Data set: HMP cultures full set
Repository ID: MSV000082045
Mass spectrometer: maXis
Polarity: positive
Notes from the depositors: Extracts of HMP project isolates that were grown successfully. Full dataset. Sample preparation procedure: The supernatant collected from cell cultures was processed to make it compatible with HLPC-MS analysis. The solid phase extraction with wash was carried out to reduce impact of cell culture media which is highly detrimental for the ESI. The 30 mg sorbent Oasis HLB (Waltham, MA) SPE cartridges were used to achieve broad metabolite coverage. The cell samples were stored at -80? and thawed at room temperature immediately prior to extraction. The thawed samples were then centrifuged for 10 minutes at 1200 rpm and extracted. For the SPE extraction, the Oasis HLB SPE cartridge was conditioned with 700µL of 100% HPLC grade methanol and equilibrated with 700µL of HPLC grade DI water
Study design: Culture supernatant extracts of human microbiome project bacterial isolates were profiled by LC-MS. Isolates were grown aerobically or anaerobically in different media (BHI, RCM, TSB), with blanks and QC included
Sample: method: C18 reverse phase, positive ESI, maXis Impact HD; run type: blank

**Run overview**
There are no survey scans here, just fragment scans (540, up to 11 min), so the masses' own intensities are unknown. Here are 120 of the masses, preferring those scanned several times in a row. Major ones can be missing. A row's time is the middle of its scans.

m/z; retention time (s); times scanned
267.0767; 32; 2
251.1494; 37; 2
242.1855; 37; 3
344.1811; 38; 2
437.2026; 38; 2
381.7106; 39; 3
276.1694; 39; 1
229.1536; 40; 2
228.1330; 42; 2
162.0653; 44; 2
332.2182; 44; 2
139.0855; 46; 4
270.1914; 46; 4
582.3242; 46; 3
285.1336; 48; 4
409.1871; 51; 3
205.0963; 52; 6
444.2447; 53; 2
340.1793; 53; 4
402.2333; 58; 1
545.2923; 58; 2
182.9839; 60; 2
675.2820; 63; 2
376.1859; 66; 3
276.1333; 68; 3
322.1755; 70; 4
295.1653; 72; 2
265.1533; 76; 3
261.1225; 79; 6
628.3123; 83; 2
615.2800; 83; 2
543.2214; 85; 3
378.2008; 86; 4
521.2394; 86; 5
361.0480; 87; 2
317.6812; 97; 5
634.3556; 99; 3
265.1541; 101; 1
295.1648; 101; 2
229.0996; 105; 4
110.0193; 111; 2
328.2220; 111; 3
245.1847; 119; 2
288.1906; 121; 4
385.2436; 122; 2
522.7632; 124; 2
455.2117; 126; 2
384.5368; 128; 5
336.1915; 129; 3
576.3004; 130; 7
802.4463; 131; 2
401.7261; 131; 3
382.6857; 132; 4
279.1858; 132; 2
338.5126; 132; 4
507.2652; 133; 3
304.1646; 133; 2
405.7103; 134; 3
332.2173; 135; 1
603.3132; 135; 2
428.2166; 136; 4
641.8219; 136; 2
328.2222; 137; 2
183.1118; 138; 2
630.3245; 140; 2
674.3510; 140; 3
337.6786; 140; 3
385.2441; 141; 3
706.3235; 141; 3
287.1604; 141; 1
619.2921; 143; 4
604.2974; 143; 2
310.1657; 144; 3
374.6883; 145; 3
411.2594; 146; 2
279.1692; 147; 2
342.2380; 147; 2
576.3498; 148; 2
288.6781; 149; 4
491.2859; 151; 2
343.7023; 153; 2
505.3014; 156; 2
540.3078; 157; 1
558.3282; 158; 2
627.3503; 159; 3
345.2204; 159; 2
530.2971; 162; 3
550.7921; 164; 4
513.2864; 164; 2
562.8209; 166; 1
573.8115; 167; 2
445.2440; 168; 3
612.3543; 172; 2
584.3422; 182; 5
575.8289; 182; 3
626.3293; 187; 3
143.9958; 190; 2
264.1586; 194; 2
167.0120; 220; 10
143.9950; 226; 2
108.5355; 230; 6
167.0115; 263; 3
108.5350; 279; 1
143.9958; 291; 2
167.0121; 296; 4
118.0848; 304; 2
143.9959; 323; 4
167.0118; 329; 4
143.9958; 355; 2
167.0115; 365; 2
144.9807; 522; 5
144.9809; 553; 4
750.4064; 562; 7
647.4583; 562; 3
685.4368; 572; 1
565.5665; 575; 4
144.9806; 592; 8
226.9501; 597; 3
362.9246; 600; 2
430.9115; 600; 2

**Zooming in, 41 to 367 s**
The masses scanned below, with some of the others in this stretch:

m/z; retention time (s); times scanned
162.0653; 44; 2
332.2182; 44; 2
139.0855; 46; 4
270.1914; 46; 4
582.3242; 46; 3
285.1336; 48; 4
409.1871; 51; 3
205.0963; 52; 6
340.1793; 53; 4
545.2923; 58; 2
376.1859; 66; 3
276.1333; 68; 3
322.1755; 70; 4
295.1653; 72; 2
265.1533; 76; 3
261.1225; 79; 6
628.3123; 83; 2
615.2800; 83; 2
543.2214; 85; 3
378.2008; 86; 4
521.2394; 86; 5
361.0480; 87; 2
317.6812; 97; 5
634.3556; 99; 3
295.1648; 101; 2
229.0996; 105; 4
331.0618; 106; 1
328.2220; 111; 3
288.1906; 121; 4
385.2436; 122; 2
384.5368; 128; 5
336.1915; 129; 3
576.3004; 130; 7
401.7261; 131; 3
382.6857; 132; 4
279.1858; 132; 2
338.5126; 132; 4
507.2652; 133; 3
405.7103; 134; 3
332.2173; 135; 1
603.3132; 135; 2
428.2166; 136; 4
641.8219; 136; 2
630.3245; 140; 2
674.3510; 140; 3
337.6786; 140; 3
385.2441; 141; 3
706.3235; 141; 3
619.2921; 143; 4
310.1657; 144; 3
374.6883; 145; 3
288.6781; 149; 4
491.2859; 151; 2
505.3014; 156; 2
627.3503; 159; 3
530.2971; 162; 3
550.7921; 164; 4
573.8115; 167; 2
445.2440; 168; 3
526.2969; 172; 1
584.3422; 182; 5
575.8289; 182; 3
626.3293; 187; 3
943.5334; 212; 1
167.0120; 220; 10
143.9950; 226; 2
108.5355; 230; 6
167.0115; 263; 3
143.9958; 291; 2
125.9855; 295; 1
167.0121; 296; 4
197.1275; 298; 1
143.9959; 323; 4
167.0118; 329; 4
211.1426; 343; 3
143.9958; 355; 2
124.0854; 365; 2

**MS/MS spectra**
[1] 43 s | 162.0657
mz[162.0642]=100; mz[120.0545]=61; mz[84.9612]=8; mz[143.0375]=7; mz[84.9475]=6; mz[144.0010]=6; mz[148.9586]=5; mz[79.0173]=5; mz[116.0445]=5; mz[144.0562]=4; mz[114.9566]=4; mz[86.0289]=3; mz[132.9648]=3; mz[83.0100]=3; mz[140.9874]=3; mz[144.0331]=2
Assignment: Mass differences fit C2H2O to 120.0545. Candidate ion formulas, none certain: C8H8N3O+, score 0.91. The first would be C8H7N3O as [M+H]+. Assuming C8H8N3O+: peaks explained: 144.0562 C8H6N3+, 120.0545 C6H6N3+, 79.0173 C5H3O+.

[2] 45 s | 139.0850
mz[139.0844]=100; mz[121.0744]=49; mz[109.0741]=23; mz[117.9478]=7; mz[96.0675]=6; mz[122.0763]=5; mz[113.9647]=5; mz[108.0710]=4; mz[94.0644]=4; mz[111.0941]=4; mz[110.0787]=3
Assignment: Mass differences fit H2O to 121.0744, CH2O to 109.0741. By mass alone: 94.0644 C6H8N+.

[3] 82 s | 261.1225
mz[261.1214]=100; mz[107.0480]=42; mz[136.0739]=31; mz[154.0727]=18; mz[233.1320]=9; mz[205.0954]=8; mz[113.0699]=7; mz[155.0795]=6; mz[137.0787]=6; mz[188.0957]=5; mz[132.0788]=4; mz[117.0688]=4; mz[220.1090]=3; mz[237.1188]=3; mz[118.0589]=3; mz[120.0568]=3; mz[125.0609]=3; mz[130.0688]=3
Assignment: Likely cyclo(tyrosyl-prolyl), O=C1NC(Cc2ccc(O)cc2)C(=O)N2CCCC12 or a close isomer (C14H16N2O3, [M+H]+). A better scan would help confirm this.
Fragment ions:
  107.0480: C7H7O+
  113.0699: C5H9N2O+
  117.0688: C9H9+
  154.0727: C7H10N2O2+•
  205.0954: C11H13N2O2+ (C3H4O lost)
  261.1214: C14H17N2O3+ (precursor)

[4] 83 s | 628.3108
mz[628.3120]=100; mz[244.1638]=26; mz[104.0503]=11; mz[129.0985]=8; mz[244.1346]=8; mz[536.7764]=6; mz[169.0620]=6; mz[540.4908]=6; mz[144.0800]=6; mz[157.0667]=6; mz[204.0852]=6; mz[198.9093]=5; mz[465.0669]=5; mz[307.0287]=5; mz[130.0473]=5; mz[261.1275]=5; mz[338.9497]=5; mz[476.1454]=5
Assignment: C27H46N7O8S+; most likely C27H45N7O8S as [M+H]+. No structure assigned. A better scan would help confirm this.
Fragment ions:
  104.0503: C7H6N+
  144.0800: C10H10N+
  204.0852: C8H14NO5+
  244.1638: C11H22N3O3+
  628.3120: C27H46N7O8S+ (precursor)
Chance of each structure for C27H45N7O8S [M+H]+:
  CSCCC(NC(=O)C(C)NC(=O)C1CCC(=O)N1)C(=O)NC(C)C(=O)N1CCCC1C(=O)NC(CCCCN)C(=O)O (in silico): 0.16
  none of these: 0.84

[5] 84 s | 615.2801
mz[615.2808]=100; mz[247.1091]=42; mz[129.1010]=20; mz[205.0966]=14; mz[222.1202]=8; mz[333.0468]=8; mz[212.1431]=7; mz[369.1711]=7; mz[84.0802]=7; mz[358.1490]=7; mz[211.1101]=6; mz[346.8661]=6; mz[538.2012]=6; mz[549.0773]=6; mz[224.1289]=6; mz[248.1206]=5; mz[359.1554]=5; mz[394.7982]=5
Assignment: C26H43N6O9S+; most likely C26H42N6O9S as [M+H]+. No structure assigned. A better scan would help confirm this.
Fragment ions:
  84.0802: C5H10N+
  129.1010: C6H13N2O+
  205.0966: C11H13N2O2+
  212.1431: C15H18N+
  224.1289: C12H18NO3+
  248.1206: C13H18N3S+
  615.2808: C26H43N6O9S+ (precursor)

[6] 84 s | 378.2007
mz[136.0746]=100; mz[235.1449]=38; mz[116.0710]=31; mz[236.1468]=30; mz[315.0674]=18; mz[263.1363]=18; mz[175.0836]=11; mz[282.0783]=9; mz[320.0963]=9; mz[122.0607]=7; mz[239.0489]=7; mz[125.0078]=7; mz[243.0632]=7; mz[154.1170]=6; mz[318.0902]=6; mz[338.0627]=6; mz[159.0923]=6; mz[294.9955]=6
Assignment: Tentative composition C19H28N3O5+.
Fragment ions:
  116.0710: C5H10NO2+
  122.0607: C7H8NO+
  136.0746: C8H10NO+
  159.0923: C10H11N2+
  235.1449: C13H19N2O2+
  236.1468: C10H22NO5+
  263.1363: C14H19N2O3+
Chance of each structure for C19H27N3O5 [M+H]+:
  Val-Tyr-Pro, CC(C)C(N)C(=O)NC(Cc1ccc(O)cc1)C(=O)N1CCCC1C(=O)O: 0.34
  Tyr-Val-Pro, CC(C)C(NC(=O)C(N)Cc1ccc(O)cc1)C(=O)N1CCCC1C(=O)O: 0.10
  none of these: 0.56

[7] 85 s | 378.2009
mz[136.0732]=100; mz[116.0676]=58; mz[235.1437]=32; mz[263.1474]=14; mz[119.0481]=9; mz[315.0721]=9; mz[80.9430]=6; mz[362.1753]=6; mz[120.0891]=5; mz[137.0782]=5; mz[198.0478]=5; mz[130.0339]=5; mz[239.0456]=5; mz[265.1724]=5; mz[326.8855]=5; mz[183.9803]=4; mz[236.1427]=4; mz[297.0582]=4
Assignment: C19H28N3O5+; most likely C19H27N3O5 as [M+H]+. No structure assigned. A better scan would help confirm this.
Fragment ions:
  119.0481: C8H7O+
  235.1437: C13H19N2O2+
  236.1427: C17H18N+
Chance of each structure for C19H27N3O5 [M+H]+:
  Val-Tyr-Pro, CC(C)C(N)C(=O)NC(Cc1ccc(O)cc1)C(=O)N1CCCC1C(=O)O: 0.23
  Tyr-Val-Pro, CC(C)C(NC(=O)C(N)Cc1ccc(O)cc1)C(=O)N1CCCC1C(=O)O: 0.19
  none of these: 0.58

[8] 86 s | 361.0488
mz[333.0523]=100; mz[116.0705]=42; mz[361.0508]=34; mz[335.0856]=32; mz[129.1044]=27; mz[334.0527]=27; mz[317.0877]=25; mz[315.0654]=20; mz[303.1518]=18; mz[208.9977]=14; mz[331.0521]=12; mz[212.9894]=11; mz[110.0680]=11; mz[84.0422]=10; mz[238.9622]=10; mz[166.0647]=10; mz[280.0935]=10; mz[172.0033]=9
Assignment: Mass differences fit CO to 333.0523. By mass alone: 116.0705 C5H10NO2+.

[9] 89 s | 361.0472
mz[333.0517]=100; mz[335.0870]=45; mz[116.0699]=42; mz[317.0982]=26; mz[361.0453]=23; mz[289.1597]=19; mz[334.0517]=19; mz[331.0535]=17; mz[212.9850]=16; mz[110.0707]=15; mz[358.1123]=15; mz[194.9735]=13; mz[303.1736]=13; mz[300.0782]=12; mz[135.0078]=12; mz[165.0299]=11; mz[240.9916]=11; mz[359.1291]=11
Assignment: Mass differences fit CO to 333.0517. By mass alone: 116.0699 C5H10NO2+.

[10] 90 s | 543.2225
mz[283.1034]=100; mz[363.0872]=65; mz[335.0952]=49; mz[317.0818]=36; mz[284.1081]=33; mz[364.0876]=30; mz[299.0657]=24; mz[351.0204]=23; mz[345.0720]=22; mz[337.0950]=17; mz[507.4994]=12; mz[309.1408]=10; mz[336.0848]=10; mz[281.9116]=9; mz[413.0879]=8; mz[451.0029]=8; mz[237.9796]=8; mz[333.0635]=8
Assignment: The ion is C28H32N4NaO6+. A better scan would help confirm this.
Fragment ions:
  309.1408: C13H22N2NaO5+
  317.0818: C20H13O4+
  337.0950: C20H14N2NaO2+
  345.0720: C19H14NaO5+
  363.0872: C21H15O6+

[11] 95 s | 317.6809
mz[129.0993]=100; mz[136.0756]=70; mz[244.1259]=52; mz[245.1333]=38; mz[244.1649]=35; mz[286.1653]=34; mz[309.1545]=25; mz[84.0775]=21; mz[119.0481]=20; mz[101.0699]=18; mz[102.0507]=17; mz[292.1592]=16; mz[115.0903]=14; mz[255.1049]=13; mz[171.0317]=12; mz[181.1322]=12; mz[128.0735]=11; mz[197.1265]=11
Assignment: By mass alone: 101.0699 C4H9N2O+.

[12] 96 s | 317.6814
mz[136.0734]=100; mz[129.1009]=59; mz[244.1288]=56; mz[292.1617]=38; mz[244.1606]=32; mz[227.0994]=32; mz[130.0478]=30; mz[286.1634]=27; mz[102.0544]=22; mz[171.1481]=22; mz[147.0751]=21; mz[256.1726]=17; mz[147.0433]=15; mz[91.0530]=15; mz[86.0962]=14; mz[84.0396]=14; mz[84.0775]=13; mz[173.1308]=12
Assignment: By mass alone: 102.0544 C4H8NO2+, 86.0962 C5H12N+.

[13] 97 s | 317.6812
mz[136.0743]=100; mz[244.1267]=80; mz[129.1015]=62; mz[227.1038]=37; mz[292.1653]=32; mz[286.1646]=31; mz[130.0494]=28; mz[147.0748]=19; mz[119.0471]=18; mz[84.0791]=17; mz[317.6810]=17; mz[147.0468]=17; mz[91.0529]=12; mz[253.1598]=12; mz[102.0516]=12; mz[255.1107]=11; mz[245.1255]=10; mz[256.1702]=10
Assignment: No annotation.

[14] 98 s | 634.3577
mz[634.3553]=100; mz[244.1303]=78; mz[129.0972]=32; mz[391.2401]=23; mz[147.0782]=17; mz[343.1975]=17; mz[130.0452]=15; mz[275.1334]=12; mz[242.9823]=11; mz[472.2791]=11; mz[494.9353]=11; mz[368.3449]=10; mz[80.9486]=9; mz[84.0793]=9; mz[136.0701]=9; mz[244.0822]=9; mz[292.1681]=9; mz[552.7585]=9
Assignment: C30H48N7O8+; most likely C30H47N7O8 as [M+H]+. No structure assigned. Likely class: Carboxylic acids and derivatives. A better scan would help confirm this.
Fragment ions:
  84.0793: C5H10N+
  147.0782: C8H9N3+•
  275.1334: C10H19N4O5+
  292.1681: C20H22NO+
  343.1975: C15H27N4O5+
  391.2401: C18H35N2O7+
  634.3553: C30H48N7O8+ (precursor)
Chance of each structure for C30H47N7O8 [M+H]+:
  CC(C)C(NC(=O)C(CCCCN)NC(=O)C(N)Cc1ccc(O)cc1)C(=O)N1CCCC1C(=O)NC(CCC(N)=O)C(=O)O (in silico): 0.19
  CC(C)C(NC(=O)C(Cc1ccc(O)cc1)NC(=O)C(N)CCCCN)C(=O)N1CCCC1C(=O)NC(CCC(N)=O)C(=O)O (in silico): 0.03
  none of these: 0.78

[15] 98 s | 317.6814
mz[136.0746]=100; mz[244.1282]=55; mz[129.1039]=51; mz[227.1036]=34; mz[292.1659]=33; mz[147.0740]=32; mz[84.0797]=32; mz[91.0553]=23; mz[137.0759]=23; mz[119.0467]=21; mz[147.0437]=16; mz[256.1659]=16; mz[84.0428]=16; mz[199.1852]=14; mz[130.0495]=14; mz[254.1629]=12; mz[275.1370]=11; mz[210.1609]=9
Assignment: By mass alone: 84.0797 C5H10N+. Often a marker: 84.0797 (lysine or pipecolate immonium); isomers are possible.

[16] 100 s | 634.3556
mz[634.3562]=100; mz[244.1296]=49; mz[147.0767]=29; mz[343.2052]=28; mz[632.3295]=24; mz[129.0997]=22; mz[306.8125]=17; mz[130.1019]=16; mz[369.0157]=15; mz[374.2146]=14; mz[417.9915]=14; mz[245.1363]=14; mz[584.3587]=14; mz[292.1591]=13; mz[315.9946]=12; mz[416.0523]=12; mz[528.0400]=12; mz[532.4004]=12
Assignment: C30H48N7O8+; most likely C30H47N7O8 as [M+H]+. No structure assigned. A better scan would help confirm this.
Fragment ions:
  147.0767: C5H11N2O3+
  292.1591: C10H22N5O5+
  634.3562: C30H48N7O8+ (precursor)
Chance of each structure for C30H47N7O8 [M+H]+:
  CC(C)C(NC(=O)C(CCCCN)NC(=O)C(N)Cc1ccc(O)cc1)C(=O)N1CCCC1C(=O)NC(CCC(N)=O)C(=O)O (in silico): 0.11
  CC(C)C(NC(=O)C(Cc1ccc(O)cc1)NC(=O)C(N)CCCCN)C(=O)N1CCCC1C(=O)NC(CCC(N)=O)C(=O)O (in silico): 0.03
  none of these: 0.86

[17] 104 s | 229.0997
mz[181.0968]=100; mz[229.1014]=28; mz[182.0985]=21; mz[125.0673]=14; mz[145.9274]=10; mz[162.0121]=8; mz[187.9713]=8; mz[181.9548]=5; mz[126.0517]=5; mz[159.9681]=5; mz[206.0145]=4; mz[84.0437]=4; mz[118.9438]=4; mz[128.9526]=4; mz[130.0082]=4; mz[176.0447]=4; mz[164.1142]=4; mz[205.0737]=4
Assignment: Tentatively cyclo(methionylpropyl), CSCCC1NC(=O)C2CCCN2C1=O or a related isomer (C10H16N2O2S, [M+H]+). A better scan would help confirm this.
Fragment ions:
  84.0437: C4H6NO+
  181.0968: C9H13N2O2+ (CH4S lost)
  229.1014: C10H17N2O2S+ (precursor)

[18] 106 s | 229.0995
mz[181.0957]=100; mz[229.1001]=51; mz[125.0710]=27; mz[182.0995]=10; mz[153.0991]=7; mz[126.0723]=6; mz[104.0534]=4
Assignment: Tentatively cyclo(methionylpropyl), CSCCC1NC(=O)C2CCCN2C1=O or a related isomer (C10H16N2O2S, [M+H]+).
Fragment ions:
  104.0534: C4H10NS+
  125.0710: C6H9N2O+
  181.0957: C9H13N2O2+ (CH4S lost)
  229.1001: C10H17N2O2S+ (precursor)

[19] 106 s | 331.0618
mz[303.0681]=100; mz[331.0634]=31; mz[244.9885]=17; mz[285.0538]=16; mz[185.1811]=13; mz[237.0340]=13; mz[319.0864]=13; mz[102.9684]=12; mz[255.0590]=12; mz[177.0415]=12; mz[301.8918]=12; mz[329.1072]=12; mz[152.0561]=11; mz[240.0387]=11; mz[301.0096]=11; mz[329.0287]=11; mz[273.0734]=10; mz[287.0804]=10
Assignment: Tentative composition C17H13ClFN2O2+. A better scan would help confirm this.

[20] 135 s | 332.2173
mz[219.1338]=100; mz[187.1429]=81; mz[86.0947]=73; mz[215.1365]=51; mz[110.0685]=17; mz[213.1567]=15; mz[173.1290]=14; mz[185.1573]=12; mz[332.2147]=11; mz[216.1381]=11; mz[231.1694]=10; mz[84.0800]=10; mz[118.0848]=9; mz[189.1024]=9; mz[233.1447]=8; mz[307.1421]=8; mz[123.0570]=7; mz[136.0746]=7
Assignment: C15H30N3O5+; most likely C15H29N3O5 as [M+H]+. No structure assigned. Likely class: Polypeptides. A better scan would help confirm this.
Fragment ions:
  84.0800: C5H10N+
  118.0848: C5H12NO2+
  136.0746: C8H10NO+
  173.1290: C8H17N2O2+
  187.1429: C9H19N2O2+
  219.1338: C9H19N2O4+
  231.1694: C11H23N2O3+
  332.2147: C15H30N3O5+ (precursor)
Chance of each structure for C15H29N3O5 [M+H]+:
  Ile-Thr-Val, CCC(C)C(N)C(=O)NC(C(=O)NC(C(=O)O)C(C)C)C(C)O: 0.25
  Leu-Thr-Val, CC(C)CC(N)C(=O)NC(C(=O)NC(C(=O)O)C(C)C)C(C)O: 0.16
  none of these: 0.59

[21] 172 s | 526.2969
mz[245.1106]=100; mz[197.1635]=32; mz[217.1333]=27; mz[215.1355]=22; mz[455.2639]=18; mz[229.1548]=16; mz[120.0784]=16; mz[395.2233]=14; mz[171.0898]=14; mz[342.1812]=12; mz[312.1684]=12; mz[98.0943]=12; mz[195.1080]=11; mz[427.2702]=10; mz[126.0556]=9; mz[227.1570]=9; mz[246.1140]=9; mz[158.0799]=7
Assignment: By mass alone: 126.0556 C6H8NO2+.

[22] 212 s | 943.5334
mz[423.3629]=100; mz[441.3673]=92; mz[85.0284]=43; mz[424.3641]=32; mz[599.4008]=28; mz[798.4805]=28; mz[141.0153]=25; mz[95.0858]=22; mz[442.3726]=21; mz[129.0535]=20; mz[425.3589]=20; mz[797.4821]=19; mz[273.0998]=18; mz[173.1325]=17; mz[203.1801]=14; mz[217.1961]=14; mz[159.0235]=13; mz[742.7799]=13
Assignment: Tentative composition C47H79N2O17+.
Fragment ions:
  85.0284: C4H5O2+
  95.0858: C7H11+
  129.0535: C6H9O3+
  173.1325: C13H17+
  203.1801: C15H23+
  217.1961: C16H25+
  273.0998: C18H13N2O+
  423.3629: C30H47O+
  425.3589: C26H49O4+
  441.3673: C25H49N2O4+

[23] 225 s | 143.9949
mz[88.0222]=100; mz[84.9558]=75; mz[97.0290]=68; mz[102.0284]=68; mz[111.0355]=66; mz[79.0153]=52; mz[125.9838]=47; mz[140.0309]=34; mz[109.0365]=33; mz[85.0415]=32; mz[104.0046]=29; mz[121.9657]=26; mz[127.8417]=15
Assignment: Mass differences fit H2O to 125.9838.

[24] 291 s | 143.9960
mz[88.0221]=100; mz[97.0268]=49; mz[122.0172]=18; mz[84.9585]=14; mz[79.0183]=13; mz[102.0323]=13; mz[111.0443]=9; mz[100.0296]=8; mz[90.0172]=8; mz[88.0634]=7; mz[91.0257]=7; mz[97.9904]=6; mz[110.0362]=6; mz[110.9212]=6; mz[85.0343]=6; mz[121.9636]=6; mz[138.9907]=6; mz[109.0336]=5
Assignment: By mass alone: 79.0183 C5H3O+.

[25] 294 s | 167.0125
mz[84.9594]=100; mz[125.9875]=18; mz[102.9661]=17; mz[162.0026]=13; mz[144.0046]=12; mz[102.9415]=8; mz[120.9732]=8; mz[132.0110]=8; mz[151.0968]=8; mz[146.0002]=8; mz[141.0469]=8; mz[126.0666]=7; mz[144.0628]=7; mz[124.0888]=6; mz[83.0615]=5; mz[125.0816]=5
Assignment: Reads as calcium adduct ion (CaC5H7N2O2+). A better scan would help confirm this.

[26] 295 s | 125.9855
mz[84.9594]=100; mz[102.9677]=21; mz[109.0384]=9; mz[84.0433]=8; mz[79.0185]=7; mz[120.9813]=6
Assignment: Reads as calcium adduct ion (CaC3H4NO2+).

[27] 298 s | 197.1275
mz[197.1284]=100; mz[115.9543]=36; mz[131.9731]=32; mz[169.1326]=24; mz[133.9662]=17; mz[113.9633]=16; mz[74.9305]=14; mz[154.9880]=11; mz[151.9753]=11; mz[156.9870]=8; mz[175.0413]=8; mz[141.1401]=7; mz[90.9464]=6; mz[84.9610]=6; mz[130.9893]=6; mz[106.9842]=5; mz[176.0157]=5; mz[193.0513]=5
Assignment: Tentative composition C10H17N2O2+. A better scan would help confirm this. Much of the strong signal is not assigned to this ion.

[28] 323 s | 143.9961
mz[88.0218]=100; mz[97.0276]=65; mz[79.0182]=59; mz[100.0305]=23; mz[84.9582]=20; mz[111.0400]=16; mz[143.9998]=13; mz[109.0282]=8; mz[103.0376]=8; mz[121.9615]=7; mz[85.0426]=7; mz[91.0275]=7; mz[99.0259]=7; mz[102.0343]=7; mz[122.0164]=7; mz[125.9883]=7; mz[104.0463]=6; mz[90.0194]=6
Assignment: By mass alone: 79.0182 C5H3O+.

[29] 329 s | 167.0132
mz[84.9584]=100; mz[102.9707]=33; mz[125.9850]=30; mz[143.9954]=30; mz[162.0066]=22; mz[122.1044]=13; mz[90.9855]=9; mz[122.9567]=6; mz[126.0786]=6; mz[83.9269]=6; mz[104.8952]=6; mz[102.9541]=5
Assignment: Reads as inorganic or metal-containing ion.

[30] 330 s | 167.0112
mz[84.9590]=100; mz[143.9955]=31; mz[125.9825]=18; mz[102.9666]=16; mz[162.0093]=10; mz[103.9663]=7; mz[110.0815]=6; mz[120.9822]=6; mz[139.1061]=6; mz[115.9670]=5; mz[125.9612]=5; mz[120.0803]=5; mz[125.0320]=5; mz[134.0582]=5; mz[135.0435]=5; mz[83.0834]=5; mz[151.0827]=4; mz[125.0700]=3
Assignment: Reads as calcium adduct ion (CaC5H7N2O2+).

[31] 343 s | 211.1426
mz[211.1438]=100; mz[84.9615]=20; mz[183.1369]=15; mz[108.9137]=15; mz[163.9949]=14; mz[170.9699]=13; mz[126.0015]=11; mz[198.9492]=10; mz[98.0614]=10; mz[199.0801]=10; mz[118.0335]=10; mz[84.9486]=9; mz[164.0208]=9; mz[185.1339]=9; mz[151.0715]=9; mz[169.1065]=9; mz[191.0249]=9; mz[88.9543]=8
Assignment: Tentative composition C11H19N2O2+. A better scan would help confirm this.

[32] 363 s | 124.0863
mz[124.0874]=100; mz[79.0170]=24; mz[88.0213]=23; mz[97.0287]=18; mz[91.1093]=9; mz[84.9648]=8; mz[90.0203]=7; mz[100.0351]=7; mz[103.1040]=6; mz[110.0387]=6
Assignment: Tentative composition C6H10N3+. A better scan would help confirm this.

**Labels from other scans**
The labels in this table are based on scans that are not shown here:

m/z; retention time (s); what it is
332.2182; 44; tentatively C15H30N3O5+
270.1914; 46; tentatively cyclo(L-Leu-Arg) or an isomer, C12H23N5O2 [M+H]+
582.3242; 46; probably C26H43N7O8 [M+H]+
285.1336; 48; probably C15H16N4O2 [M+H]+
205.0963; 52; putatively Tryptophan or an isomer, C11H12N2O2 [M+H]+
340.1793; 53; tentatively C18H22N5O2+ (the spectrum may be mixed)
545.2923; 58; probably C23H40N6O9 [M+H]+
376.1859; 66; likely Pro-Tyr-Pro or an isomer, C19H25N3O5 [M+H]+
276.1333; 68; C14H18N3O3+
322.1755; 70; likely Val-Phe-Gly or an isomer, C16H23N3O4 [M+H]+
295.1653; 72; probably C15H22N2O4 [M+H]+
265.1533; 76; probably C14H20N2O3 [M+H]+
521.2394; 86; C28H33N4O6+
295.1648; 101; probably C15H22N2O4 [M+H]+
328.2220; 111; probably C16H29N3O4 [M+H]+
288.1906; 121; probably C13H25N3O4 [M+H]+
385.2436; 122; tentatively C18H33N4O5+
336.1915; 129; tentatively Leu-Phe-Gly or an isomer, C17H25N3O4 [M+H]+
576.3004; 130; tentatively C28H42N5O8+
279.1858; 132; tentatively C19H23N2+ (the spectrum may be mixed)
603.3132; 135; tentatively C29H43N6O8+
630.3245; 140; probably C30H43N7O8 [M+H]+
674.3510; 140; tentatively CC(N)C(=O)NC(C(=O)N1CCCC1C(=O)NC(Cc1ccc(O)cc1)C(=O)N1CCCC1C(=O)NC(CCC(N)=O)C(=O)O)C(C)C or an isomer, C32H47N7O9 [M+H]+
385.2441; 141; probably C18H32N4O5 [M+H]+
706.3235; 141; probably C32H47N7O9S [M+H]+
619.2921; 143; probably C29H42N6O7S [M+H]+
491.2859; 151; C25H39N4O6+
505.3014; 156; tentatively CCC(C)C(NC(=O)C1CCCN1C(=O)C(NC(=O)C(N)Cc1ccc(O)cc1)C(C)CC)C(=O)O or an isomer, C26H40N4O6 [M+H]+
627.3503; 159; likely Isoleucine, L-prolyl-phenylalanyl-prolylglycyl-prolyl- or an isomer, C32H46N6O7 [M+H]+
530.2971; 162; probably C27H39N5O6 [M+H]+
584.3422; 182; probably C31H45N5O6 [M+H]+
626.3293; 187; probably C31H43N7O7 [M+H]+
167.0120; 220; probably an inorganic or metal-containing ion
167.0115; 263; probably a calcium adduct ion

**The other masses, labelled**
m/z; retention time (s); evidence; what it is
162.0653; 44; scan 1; unassigned
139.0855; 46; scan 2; unassigned
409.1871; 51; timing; probably [2M+H]+ of the molecule that gives 205.0963 (putatively Tryptophan or an isomer)
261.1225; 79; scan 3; likely cyclo(tyrosyl-prolyl) or an isomer, C14H16N2O3 [M+H]+
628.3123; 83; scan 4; probably C27H45N7O8S [M+H]+
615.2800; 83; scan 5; probably C26H42N6O9S [M+H]+
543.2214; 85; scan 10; probably C28H32N4NaO6+
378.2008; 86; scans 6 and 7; probably C19H27N3O5 [M+H]+
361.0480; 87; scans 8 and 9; unassigned
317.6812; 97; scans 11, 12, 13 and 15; unassigned
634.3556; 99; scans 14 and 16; probably C30H47N7O8 [M+H]+
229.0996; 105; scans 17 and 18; tentatively cyclo(methionylpropyl) or an isomer, C10H16N2O2S [M+H]+
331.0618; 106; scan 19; tentatively C17H13ClFN2O2+
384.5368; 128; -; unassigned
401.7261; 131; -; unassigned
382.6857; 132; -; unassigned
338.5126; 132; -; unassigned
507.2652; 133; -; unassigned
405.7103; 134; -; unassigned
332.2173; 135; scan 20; probably C15H29N3O5 [M+H]+
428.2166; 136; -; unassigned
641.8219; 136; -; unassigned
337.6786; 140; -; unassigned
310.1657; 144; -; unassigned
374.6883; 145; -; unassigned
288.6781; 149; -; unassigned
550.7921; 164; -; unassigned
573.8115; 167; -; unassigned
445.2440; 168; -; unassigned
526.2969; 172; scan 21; unassigned
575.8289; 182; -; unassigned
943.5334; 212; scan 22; tentatively C47H79N2O17+
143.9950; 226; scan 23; unassigned
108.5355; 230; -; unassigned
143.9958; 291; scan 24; unassigned
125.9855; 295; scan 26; probably a calcium adduct ion
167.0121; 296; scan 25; probably a calcium adduct ion
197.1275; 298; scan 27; tentatively C10H17N2O2+ (the spectrum may be mixed)
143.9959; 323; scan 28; unassigned
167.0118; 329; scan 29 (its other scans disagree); probably an inorganic or metal-containing ion
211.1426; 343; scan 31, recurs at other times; tentatively C11H19N2O2+ (perhaps background, or a peak's tail)
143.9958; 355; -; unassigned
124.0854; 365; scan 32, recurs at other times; tentatively C6H10N3+ (perhaps background, or a peak's tail)

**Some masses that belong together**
- At 52 s, 2 masses probably come from one molecule, putatively Tryptophan or an isomer (C11H12N2O2): 205.0963 [M+H]+ and 409.1871 [2M+H]+.